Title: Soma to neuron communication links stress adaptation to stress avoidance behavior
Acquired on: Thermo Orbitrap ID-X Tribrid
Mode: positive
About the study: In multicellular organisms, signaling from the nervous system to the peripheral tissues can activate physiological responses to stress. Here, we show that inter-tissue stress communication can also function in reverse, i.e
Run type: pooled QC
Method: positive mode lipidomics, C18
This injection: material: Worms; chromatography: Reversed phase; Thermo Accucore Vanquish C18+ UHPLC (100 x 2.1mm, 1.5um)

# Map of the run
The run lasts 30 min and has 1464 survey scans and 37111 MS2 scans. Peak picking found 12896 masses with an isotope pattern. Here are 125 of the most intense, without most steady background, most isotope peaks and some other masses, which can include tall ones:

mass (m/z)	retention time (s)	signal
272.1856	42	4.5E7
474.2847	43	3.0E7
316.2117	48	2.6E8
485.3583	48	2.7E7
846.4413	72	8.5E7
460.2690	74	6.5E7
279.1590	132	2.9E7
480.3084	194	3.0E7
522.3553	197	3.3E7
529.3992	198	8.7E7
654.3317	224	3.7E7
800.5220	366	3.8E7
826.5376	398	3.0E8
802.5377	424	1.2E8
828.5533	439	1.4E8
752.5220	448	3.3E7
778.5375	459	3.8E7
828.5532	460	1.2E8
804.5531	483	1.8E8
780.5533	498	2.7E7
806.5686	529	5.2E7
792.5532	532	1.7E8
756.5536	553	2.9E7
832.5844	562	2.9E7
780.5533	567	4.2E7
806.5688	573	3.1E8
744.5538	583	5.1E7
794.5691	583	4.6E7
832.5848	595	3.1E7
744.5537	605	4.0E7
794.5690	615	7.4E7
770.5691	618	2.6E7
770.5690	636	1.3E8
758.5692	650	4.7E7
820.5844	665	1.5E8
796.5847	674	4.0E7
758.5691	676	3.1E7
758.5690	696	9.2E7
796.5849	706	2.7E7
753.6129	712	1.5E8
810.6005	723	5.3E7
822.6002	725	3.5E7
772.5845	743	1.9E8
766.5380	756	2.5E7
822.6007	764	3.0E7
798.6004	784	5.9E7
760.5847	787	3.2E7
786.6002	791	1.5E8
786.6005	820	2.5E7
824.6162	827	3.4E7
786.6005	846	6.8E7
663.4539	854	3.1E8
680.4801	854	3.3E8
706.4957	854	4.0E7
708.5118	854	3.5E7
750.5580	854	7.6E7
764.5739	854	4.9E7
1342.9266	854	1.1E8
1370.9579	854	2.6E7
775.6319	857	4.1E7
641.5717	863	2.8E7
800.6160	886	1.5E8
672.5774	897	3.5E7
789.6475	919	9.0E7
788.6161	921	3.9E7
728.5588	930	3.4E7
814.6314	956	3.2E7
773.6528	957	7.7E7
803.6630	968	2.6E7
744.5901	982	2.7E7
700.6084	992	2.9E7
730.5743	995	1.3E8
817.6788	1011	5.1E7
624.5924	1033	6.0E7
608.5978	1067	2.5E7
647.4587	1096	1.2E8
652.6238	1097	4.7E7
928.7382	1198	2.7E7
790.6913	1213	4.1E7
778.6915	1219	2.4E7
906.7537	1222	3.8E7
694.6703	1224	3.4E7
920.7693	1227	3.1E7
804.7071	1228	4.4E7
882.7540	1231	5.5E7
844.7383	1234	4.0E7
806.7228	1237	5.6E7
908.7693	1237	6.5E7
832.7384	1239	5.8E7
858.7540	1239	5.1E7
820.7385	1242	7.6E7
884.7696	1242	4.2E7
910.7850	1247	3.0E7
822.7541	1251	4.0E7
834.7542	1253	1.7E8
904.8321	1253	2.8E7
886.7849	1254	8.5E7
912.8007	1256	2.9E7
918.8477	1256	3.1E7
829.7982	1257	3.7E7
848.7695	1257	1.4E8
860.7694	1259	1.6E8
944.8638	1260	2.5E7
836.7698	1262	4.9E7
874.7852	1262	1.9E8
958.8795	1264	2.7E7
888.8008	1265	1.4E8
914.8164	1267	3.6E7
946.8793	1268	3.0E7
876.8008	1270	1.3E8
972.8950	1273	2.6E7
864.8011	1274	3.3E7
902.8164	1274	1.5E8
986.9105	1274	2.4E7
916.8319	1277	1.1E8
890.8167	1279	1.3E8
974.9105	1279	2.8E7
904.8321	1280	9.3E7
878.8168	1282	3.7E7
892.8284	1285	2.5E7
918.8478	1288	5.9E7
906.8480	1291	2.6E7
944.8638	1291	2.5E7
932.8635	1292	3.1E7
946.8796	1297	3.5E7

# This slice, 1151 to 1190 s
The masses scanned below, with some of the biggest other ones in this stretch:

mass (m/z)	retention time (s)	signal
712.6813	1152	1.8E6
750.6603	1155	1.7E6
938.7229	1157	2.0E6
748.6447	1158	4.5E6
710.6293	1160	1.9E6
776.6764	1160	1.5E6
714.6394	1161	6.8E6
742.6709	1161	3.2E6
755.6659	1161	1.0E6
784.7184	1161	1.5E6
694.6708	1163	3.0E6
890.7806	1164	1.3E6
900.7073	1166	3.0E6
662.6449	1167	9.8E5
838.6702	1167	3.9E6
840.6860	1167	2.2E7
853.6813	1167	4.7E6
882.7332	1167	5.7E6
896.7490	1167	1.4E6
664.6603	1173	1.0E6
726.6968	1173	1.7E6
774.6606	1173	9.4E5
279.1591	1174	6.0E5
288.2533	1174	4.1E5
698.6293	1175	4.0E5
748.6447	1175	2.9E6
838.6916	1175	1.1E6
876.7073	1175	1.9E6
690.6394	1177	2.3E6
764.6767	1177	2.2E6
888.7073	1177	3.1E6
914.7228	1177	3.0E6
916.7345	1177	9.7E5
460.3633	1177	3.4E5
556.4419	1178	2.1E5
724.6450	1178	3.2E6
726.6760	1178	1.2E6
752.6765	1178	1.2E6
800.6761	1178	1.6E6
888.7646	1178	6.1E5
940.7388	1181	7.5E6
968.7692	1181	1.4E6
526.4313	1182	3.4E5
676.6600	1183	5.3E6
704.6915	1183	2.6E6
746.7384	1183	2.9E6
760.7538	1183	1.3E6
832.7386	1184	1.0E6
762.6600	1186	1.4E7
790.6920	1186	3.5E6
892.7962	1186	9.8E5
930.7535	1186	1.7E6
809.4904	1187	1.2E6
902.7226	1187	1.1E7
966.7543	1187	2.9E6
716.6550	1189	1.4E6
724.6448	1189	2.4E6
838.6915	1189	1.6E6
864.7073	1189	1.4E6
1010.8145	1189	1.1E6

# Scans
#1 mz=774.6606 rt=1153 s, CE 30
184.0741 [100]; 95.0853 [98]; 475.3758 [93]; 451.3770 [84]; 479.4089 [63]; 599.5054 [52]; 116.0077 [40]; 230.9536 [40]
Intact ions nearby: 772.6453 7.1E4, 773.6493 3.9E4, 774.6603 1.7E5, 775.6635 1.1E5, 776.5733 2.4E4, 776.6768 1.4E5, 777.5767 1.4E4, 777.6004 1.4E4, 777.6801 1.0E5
Level 3: TG 45:4 | C48H84O6 | [M+NH4]+. Sum composition; the individual chains are not resolved.
Fragment ions:
  95.0853 = C7H11+
  451.3770 = C28H51O4+
  479.4089 = C30H55O4+

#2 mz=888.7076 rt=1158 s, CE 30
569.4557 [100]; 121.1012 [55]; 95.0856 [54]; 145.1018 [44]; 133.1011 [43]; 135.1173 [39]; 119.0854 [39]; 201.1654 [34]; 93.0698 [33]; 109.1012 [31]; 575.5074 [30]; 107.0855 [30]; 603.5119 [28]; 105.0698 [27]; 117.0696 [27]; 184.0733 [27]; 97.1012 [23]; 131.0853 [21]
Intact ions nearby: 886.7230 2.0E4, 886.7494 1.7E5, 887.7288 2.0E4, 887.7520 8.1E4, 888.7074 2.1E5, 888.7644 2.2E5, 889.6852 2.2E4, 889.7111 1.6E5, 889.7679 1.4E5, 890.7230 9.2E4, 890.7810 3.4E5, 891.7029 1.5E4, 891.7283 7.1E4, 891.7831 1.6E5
Best ion formula, uncertain: C57H94NO6+.
Fragment ions:
  93.0698 = C7H9+
  95.0856 = C7H11+
  97.1012 = C7H13+
  105.0698 = C8H9+
  107.0855 = C8H11+
  109.1012 = C8H13+
  117.0696 = C9H9+
  119.0854 = C9H11+
  121.1012 = C9H13+
  131.0853 = C10H11+
  133.1011 = C10H13+
  135.1173 = C10H15+
  145.1018 = C11H13+
  569.4557 = C37H61O4+
  603.5119 = C42H67O2+

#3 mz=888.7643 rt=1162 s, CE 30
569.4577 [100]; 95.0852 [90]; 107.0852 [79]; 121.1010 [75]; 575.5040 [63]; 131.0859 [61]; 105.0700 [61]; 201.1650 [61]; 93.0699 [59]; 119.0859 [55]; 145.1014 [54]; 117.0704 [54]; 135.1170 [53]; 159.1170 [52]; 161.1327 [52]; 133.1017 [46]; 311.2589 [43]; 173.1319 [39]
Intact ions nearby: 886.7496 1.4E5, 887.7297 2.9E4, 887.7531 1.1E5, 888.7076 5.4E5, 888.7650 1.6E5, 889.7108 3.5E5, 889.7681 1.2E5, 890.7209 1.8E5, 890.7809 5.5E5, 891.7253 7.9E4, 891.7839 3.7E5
Best ion formula, uncertain: C55H102NO7+. Class: Glycerolipids. The spectrum may be mixed.
Fragment ions:
  93.0699 = C7H9+
  95.0852 = C7H11+
  105.0700 = C8H9+
  107.0852 = C8H11+
  117.0704 = C9H9+
  119.0859 = C9H11+
  121.1010 = C9H13+
  131.0859 = C10H11+
  133.1017 = C10H13+
  135.1170 = C10H15+
  145.1014 = C11H13+
  159.1170 = C12H15+
  161.1327 = C12H17+
  173.1319 = C13H17+
  575.5040 = C37H67O4+

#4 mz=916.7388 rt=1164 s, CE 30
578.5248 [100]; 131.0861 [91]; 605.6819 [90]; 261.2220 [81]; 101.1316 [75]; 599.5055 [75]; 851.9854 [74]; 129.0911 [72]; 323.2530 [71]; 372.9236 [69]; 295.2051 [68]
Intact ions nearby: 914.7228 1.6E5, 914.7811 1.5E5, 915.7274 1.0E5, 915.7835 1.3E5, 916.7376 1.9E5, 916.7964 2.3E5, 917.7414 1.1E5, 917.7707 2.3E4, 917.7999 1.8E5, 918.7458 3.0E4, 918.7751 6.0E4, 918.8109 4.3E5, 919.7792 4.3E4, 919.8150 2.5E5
Best ion formula, uncertain: C59H98NO6+. The spectrum may be mixed.
Fragment ions:
  101.1316 = C7H17+
  129.0911 = C7H13O2+
  131.0861 = C10H11+
  295.2051 = C21H27O+
  599.5055 = C42H65NO+•

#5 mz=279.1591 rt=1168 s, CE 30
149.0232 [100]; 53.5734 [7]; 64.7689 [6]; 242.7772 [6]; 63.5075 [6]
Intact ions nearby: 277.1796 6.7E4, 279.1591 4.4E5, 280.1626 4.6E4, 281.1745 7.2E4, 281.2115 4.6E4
Likely formula C16H22O4 ([M+H]+, ion C16H23O4+). Class: Benzene and substituted derivatives. A better scan would help confirm this.
Chance of each structure for C16H22O4 [M+H]+:
  0.29 Dibutyl phthalate, CCCCOC(=O)c1ccccc1C(=O)OCCCC
  0.14 Diisobutyl phthalate, CC(C)COC(=O)c1ccccc1C(=O)OCC(C)C
  0.04 Octyl hydrogen phthalate, CCCCCCCCOC(=O)c1ccccc1C(=O)O
  0.53 none of these
Fragment ions:
  149.0232 = C8H5O3+

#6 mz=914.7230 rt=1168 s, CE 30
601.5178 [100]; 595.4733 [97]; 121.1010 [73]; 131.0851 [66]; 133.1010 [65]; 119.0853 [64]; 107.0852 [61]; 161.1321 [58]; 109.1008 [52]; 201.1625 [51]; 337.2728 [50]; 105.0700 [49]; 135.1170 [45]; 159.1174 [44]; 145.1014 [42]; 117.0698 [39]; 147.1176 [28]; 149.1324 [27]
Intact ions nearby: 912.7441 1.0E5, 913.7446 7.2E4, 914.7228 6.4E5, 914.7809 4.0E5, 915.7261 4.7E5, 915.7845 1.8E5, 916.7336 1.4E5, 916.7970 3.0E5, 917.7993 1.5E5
The ion is C59H96NO6+. Class: Glycerolipids.
Fragment ions:
  105.0700 = C8H9+
  107.0852 = C8H11+
  109.1008 = C8H13+
  117.0698 = C9H9+
  119.0853 = C9H11+
  121.1010 = C9H13+
  131.0851 = C10H11+
  133.1010 = C10H13+
  135.1170 = C10H15+
  145.1014 = C11H13+
  147.1176 = C11H15+
  149.1324 = C11H17+
  159.1174 = C12H15+
  161.1321 = C12H17+
  201.1625 = C15H21+
  337.2728 = C21H37O3+
  595.4733 = C42H61NO+•
  601.5178 = C39H69O4+

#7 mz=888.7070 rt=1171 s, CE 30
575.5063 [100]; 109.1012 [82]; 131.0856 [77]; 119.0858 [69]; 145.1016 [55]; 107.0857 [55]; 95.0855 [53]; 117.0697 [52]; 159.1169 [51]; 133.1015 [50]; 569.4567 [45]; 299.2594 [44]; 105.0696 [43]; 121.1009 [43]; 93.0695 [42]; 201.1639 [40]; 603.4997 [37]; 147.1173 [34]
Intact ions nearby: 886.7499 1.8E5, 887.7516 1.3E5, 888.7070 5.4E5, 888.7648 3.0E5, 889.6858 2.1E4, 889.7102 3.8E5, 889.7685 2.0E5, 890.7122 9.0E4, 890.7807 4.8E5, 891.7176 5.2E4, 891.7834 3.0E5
The ion is C57H94NO6+. Class: Glycerolipids.
Fragment ions:
  93.0695 = C7H9+
  95.0855 = C7H11+
  105.0696 = C8H9+
  107.0857 = C8H11+
  109.1012 = C8H13+
  117.0697 = C9H9+
  119.0858 = C9H11+
  121.1009 = C9H13+
  131.0856 = C10H11+
  133.1015 = C10H13+
  145.1016 = C11H13+
  147.1173 = C11H15+
  159.1169 = C12H15+
  201.1639 = C15H21+
  299.2594 = C21H33N+•
  569.4567 = C37H61O4+
  575.5063 = C40H65NO+•
  603.4997 = C41H65NO2+•

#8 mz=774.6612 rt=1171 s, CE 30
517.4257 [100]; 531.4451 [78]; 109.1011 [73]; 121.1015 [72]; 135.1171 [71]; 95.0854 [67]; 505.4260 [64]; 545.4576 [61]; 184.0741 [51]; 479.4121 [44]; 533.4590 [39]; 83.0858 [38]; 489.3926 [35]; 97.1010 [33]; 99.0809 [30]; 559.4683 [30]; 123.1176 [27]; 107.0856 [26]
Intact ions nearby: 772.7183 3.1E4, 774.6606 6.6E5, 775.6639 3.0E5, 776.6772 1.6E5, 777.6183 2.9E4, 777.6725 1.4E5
triacylglycerol; TG 45:4; C48H84O6; [M+NH4]+.
Fragment ions:
  83.0858 = C6H11+
  95.0854 = C7H11+
  97.1010 = C7H13+
  99.0809 = C6H11O+
  107.0856 = C8H11+
  109.1011 = C8H13+
  121.1015 = C9H13+
  123.1176 = C9H15+
  135.1171 = C10H15+
  489.3926 = C31H53O4+
  517.4257 = C33H57O4+

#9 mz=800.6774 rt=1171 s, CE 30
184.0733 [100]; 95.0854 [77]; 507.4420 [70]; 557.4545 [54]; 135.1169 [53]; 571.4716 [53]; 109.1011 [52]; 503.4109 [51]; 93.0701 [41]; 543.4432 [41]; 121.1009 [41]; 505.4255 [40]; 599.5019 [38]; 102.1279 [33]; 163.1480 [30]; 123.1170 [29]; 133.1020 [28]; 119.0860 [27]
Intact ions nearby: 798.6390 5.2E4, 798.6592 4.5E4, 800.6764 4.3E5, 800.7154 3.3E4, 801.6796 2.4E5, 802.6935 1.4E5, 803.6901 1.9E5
Formula only (level 4): ion C50H90NO6+; adduct uncertain.
Fragment ions:
  93.0701 = C7H9+
  95.0854 = C7H11+
  102.1279 = C6H16N+
  109.1011 = C8H13+
  119.0860 = C9H11+
  121.1009 = C9H13+
  123.1170 = C9H15+
  135.1169 = C10H15+
  163.1480 = C12H19+
  505.4255 = C32H57O4+
  507.4420 = C35H57NO+•
  557.4545 = C36H61O4+
  571.4716 = C37H63O4+
  599.5019 = C39H67O4+

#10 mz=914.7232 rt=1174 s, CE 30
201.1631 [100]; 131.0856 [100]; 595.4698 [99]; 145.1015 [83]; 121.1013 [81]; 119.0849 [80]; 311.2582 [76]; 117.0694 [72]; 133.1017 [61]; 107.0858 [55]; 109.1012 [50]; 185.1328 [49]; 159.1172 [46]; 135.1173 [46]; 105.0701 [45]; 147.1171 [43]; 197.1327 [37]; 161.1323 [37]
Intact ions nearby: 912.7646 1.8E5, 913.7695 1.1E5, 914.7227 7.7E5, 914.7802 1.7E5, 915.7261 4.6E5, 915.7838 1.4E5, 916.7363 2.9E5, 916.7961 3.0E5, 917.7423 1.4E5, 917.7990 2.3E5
Likely formula C59H92O6 ([M+NH4]+, ion C59H96NO6+). Class: Glycerolipids.
Fragment ions:
  105.0701 = C8H9+
  107.0858 = C8H11+
  109.1012 = C8H13+
  117.0694 = C9H9+
  119.0849 = C9H11+
  121.1013 = C9H13+
  131.0856 = C10H11+
  133.1017 = C10H13+
  135.1173 = C10H15+
  145.1015 = C11H13+
  147.1171 = C11H15+
  159.1172 = C12H15+
  161.1323 = C12H17+
  185.1328 = C14H17+
  197.1327 = C15H17+
  201.1631 = C15H21+
  311.2582 = C19H35O3+
  595.4698 = C39H63O4+

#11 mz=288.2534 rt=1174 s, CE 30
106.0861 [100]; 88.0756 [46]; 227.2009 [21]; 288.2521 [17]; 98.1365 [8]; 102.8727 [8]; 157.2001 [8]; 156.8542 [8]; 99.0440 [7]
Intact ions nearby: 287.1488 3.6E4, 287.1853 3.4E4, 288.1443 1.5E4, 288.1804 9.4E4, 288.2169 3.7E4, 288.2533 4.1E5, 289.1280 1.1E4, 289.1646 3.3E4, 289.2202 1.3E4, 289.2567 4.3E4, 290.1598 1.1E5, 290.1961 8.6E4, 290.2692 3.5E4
Lauryl diethanolamide, CCCCCCCCCCCC(=O)N(CCO)CCO or a close isomer (C16H33NO3, [M+H]+). Class: Fatty Acyls.
Chance of each structure for C16H33NO3 [M+H]+:
  0.16 Lauryl diethanolamide, CCCCCCCCCCCC(=O)N(CCO)CCO
  0.84 none of these
Fragment ions:
  88.0756 = C4H10NO+
  99.0440 = C5H7O2+
  106.0861 = C4H12NO2+
  227.2009 = C14H27O2+ (loss of C2H7NO)
  288.2521 = C16H34NO3+ precursor

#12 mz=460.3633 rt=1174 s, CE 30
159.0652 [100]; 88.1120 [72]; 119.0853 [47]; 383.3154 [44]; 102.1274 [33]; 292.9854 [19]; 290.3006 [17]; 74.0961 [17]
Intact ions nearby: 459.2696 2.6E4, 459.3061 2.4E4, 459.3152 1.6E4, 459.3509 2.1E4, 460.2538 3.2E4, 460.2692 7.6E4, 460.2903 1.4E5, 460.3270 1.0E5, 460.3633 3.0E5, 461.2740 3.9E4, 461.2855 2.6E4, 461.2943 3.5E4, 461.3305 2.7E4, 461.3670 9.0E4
The ion is C25H50NO6+.
Fragment ions:
  119.0853 = C9H11+
  159.0652 = C7H11O4+
  383.3154 = C23H43O4+ (loss of C2H7NO2)

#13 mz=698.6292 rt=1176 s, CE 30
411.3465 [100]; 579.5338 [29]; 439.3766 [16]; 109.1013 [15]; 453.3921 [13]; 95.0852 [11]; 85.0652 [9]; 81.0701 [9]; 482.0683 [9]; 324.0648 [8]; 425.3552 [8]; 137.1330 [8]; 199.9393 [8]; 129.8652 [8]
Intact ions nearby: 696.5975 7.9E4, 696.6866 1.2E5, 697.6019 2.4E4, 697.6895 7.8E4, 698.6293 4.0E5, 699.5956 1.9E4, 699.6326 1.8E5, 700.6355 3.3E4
Likely formula C42H80O6 ([M+NH4]+, ion C42H84NO6+). Class: Glycerolipids.
Fragment ions:
  81.0701 = C6H9+
  85.0652 = C5H9O+
  95.0852 = C7H11+
  109.1013 = C8H13+
  137.1330 = C10H17+
  411.3465 = C25H47O4+
  439.3766 = C27H51O4+
  453.3921 = C28H53O4+
  579.5338 = C37H71O4+

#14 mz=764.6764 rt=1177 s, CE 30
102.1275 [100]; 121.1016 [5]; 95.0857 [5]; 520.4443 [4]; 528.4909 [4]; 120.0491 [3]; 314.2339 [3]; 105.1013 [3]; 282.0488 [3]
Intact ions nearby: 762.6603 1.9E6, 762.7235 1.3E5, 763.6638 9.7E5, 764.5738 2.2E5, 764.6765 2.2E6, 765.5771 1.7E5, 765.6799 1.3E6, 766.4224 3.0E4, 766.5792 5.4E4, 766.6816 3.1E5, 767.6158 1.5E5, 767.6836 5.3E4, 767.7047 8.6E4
The ion is C47H90NO6+. Class: Glycerolipids.
Fragment ions:
  95.0857 = C7H11+
  121.1016 = C9H13+

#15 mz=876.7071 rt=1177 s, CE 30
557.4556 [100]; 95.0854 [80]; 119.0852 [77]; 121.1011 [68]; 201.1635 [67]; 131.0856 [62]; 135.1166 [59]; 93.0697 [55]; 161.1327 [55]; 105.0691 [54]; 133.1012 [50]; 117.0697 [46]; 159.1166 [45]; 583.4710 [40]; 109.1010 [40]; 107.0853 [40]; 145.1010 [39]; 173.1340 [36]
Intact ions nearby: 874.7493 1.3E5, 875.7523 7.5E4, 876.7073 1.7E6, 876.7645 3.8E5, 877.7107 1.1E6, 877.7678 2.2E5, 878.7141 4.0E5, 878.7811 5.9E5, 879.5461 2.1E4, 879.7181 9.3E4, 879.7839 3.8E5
Likely formula C56H90O6 ([M+NH4]+, ion C56H94NO6+). Class: Glycerolipids.
Fragment ions:
  93.0697 = C7H9+
  95.0854 = C7H11+
  105.0691 = C8H9+
  107.0853 = C8H11+
  109.1010 = C8H13+
  117.0697 = C9H9+
  119.0852 = C9H11+
  121.1011 = C9H13+
  131.0856 = C10H11+
  133.1012 = C10H13+
  135.1166 = C10H15+
  145.1010 = C11H13+
  159.1166 = C12H15+
  161.1327 = C12H17+
  201.1635 = C15H21+
  557.4556 = C36H61O4+
  583.4710 = C38H63O4+

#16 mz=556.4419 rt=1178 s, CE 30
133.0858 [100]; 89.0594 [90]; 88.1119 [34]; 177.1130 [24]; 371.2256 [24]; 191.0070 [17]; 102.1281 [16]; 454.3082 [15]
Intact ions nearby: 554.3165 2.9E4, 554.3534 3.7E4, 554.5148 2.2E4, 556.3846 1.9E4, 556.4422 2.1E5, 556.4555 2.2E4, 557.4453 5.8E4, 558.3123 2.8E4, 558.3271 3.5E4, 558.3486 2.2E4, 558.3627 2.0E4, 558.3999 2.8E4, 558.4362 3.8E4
The ion is C28H62NO9+. Class: Organooxygen compounds.
Fragment ions:
  89.0594 = C4H9O2+
  133.0858 = C6H13O3+

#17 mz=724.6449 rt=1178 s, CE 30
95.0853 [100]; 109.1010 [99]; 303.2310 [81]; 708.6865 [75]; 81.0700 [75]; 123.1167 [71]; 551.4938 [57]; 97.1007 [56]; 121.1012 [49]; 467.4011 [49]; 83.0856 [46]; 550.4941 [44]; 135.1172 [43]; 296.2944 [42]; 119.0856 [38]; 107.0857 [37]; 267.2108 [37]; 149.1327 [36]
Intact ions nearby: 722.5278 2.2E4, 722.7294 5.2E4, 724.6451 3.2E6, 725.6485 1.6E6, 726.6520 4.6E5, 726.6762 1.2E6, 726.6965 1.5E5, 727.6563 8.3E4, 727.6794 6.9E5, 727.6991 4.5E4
Best ion formula, uncertain: C44H86NO6+.
Fragment ions:
  81.0700 = C6H9+
  83.0856 = C6H11+
  95.0853 = C7H11+
  97.1007 = C7H13+
  107.0857 = C8H11+
  109.1010 = C8H13+
  119.0856 = C9H11+
  121.1012 = C9H13+
  123.1167 = C9H15+
  135.1172 = C10H15+
  149.1327 = C11H17+
  267.2108 = C20H27+
  296.2944 = C19H38NO+
  303.2310 = C20H31O2+

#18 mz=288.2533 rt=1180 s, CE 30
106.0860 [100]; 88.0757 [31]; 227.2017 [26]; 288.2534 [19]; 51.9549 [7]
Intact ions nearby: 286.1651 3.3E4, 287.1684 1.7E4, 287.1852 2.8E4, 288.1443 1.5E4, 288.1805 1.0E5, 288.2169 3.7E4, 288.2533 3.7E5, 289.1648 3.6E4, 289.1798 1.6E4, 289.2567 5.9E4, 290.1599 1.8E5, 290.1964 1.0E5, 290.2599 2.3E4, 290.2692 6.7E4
Lauryl diethanolamide, CCCCCCCCCCCC(=O)N(CCO)CCO or a close isomer (C16H33NO3, [M+H]+). Class: Fatty Acyls.
Chance of each structure for C16H33NO3 [M+H]+:
  0.16 Lauryl diethanolamide, CCCCCCCCCCCC(=O)N(CCO)CCO
  0.84 none of these
Fragment ions:
  88.0757 = C4H10NO+
  106.0860 = C4H12NO2+
  288.2534 = C16H34NO3+ precursor

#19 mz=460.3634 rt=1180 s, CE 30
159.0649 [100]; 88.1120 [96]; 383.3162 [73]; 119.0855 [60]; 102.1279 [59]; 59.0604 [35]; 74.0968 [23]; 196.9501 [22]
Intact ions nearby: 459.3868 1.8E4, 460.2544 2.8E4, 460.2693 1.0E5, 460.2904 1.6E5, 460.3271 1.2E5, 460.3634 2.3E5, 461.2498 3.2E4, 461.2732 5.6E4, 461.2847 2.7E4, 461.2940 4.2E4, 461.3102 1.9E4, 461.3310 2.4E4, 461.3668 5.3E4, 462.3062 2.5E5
The ion is C25H50NO6+.
Fragment ions:
  119.0855 = C9H11+
  159.0649 = C7H11O4+

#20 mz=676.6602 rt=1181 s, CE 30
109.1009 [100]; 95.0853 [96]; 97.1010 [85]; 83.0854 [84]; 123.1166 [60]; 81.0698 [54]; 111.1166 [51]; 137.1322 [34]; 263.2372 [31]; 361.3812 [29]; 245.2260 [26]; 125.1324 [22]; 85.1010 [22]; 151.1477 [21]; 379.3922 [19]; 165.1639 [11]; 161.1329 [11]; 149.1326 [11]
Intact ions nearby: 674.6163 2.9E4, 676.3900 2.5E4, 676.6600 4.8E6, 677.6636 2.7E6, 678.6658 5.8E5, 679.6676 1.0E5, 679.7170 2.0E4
Likely formula C44H82O3 ([M+NH4]+, ion C44H86NO3+).
Fragment ions:
  81.0698 = C6H9+
  83.0854 = C6H11+
  85.1010 = C6H13+
  95.0853 = C7H11+
  97.1010 = C7H13+
  109.1009 = C8H13+
  111.1166 = C8H15+
  123.1166 = C9H15+
  125.1324 = C9H17+
  137.1322 = C10H17+
  149.1326 = C11H17+
  151.1477 = C11H19+
  161.1329 = C12H17+
  165.1639 = C12H21+
  245.2260 = C18H29+
  263.2372 = C18H31O+
  379.3922 = C26H51O+

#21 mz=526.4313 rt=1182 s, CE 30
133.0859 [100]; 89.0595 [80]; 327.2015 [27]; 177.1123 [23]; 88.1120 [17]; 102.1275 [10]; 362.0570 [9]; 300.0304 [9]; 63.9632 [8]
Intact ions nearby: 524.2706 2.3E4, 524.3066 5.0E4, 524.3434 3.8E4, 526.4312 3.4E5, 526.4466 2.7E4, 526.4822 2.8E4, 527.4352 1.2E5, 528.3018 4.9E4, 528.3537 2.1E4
Likely formula C27H56O8 ([M+NH4]+, ion C27H60NO8+). Class: Organooxygen compounds.
Chance of each structure for C27H56O8 [M+NH4]+:
  0.19 CCCCCCCCCCCCCOCCOCCOCCOCCOCCOCCOCCO
  0.10 CCCCCCCCCCCC(C)OCCOCCOCCOCCOCCOCCOCCO (in silico)
  0.71 none of these
Fragment ions:
  327.2015 = C14H31O8+

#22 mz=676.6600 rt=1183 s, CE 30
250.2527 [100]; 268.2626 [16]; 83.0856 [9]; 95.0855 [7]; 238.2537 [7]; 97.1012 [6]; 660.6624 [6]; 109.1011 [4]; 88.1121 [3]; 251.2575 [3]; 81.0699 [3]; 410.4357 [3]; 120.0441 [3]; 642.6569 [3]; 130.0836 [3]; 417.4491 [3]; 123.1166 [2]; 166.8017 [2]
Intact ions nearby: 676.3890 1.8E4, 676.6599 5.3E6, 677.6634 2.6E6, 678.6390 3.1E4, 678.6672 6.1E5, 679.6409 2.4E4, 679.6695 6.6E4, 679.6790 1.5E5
The ion is C44H86NO3+. Class: Sphingolipids.
Fragment ions:
  83.0856 = C6H11+
  95.0855 = C7H11+
  97.1012 = C7H13+
  109.1011 = C8H13+
  250.2527 = C17H32N+
  268.2626 = C17H34NO+

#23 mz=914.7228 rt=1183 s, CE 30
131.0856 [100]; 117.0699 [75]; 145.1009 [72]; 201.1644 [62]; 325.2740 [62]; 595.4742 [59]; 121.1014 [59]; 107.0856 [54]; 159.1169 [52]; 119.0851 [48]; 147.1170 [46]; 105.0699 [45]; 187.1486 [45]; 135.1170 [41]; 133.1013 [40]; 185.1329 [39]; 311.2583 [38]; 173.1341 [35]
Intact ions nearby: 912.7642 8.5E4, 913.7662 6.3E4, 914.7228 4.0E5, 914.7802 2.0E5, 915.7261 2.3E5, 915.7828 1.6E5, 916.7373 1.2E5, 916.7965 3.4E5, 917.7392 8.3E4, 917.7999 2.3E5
The ion is C59H96NO6+. Class: Glycerolipids.
Fragment ions:
  105.0699 = C8H9+
  107.0856 = C8H11+
  117.0699 = C9H9+
  119.0851 = C9H11+
  121.1014 = C9H13+
  131.0856 = C10H11+
  133.1013 = C10H13+
  135.1170 = C10H15+
  145.1009 = C11H13+
  147.1170 = C11H15+
  159.1169 = C12H15+
  185.1329 = C14H17+
  187.1486 = C14H19+
  201.1644 = C15H21+
  311.2583 = C19H35O3+
  325.2740 = C20H37O3+
  595.4742 = C42H61NO+•

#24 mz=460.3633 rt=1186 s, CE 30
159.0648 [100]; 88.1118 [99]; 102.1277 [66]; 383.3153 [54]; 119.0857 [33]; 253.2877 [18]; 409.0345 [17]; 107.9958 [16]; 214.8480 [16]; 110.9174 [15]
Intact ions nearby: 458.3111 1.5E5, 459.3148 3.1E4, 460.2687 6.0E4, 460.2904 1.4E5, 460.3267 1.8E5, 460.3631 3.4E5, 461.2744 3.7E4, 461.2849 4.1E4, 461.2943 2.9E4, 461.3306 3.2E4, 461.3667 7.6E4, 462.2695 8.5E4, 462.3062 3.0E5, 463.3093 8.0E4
The ion is C25H50NO6+.
Fragment ions:
  119.0857 = C9H11+
  159.0648 = C7H11O4+
  253.2877 = C18H37+
  383.3153 = C23H43O4+ (loss of C2H7NO2)

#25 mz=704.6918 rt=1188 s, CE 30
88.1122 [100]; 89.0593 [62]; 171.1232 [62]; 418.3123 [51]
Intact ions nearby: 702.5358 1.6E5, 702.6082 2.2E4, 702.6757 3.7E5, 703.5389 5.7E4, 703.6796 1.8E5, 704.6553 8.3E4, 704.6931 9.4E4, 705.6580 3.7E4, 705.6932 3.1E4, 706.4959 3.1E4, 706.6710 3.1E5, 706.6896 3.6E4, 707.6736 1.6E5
Best ion formula, uncertain: C46H90NO3+. A better scan would help confirm this.
Fragment ions:
  88.1122 = C5H14N+

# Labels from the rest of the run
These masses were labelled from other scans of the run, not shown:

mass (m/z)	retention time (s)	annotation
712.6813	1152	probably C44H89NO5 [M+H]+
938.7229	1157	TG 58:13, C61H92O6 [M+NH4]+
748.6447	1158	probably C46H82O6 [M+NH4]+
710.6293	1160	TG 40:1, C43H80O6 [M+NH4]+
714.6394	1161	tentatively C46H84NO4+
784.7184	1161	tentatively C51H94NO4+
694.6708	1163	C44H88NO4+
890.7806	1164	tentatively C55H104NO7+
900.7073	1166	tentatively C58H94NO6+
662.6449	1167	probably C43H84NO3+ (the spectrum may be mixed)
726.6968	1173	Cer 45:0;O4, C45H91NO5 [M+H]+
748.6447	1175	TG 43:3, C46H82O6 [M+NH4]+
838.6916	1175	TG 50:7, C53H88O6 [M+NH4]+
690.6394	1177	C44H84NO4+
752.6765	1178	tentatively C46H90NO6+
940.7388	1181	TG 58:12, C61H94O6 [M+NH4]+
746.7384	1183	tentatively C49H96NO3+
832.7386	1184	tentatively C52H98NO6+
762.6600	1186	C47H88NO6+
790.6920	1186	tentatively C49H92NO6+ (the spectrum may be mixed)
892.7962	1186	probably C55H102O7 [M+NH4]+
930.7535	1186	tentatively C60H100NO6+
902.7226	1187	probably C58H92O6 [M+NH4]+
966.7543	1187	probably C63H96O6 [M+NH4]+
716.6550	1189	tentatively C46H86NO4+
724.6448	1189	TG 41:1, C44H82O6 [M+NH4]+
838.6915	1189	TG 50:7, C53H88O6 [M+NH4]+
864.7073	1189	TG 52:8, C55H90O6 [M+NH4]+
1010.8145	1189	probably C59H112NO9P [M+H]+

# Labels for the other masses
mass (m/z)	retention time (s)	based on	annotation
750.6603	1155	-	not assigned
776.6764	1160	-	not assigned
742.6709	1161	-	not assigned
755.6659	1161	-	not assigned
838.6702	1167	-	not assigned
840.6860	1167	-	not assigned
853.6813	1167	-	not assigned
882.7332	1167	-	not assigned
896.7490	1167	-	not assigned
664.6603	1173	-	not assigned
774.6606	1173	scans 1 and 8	TG 45:4, C48H84O6 [M+NH4]+
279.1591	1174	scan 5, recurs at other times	probably C16H22O4 [M+H]+ (perhaps background, or a peak's tail)
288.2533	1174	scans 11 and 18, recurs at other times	Lauryl diethanolamide or an isomer, C16H33NO3 [M+H]+, usually a lab contaminant (perhaps background, or a peak's tail)
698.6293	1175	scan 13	probably C42H80O6 [M+NH4]+
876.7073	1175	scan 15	probably C56H90O6 [M+NH4]+
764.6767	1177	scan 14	C47H90NO6+
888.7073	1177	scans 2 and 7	tentatively C57H94NO6+
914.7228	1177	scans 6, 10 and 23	probably C59H92O6 [M+NH4]+
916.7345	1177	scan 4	tentatively C59H98NO6+ (the spectrum may be mixed)
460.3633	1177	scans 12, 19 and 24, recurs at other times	C25H50NO6+ (perhaps background, or a peak's tail)
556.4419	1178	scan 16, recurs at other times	C28H62NO9+ (perhaps background, or a peak's tail)
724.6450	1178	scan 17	tentatively C44H86NO6+
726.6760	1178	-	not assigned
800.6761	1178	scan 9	C50H90NO6+
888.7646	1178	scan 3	tentatively C55H102NO7+ (the spectrum may be mixed)
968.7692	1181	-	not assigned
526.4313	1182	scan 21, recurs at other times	probably C27H56O8 [M+NH4]+ (perhaps background, or a peak's tail)
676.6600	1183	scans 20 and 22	probably C44H82O3 [M+NH4]+
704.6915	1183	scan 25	tentatively C46H90NO3+
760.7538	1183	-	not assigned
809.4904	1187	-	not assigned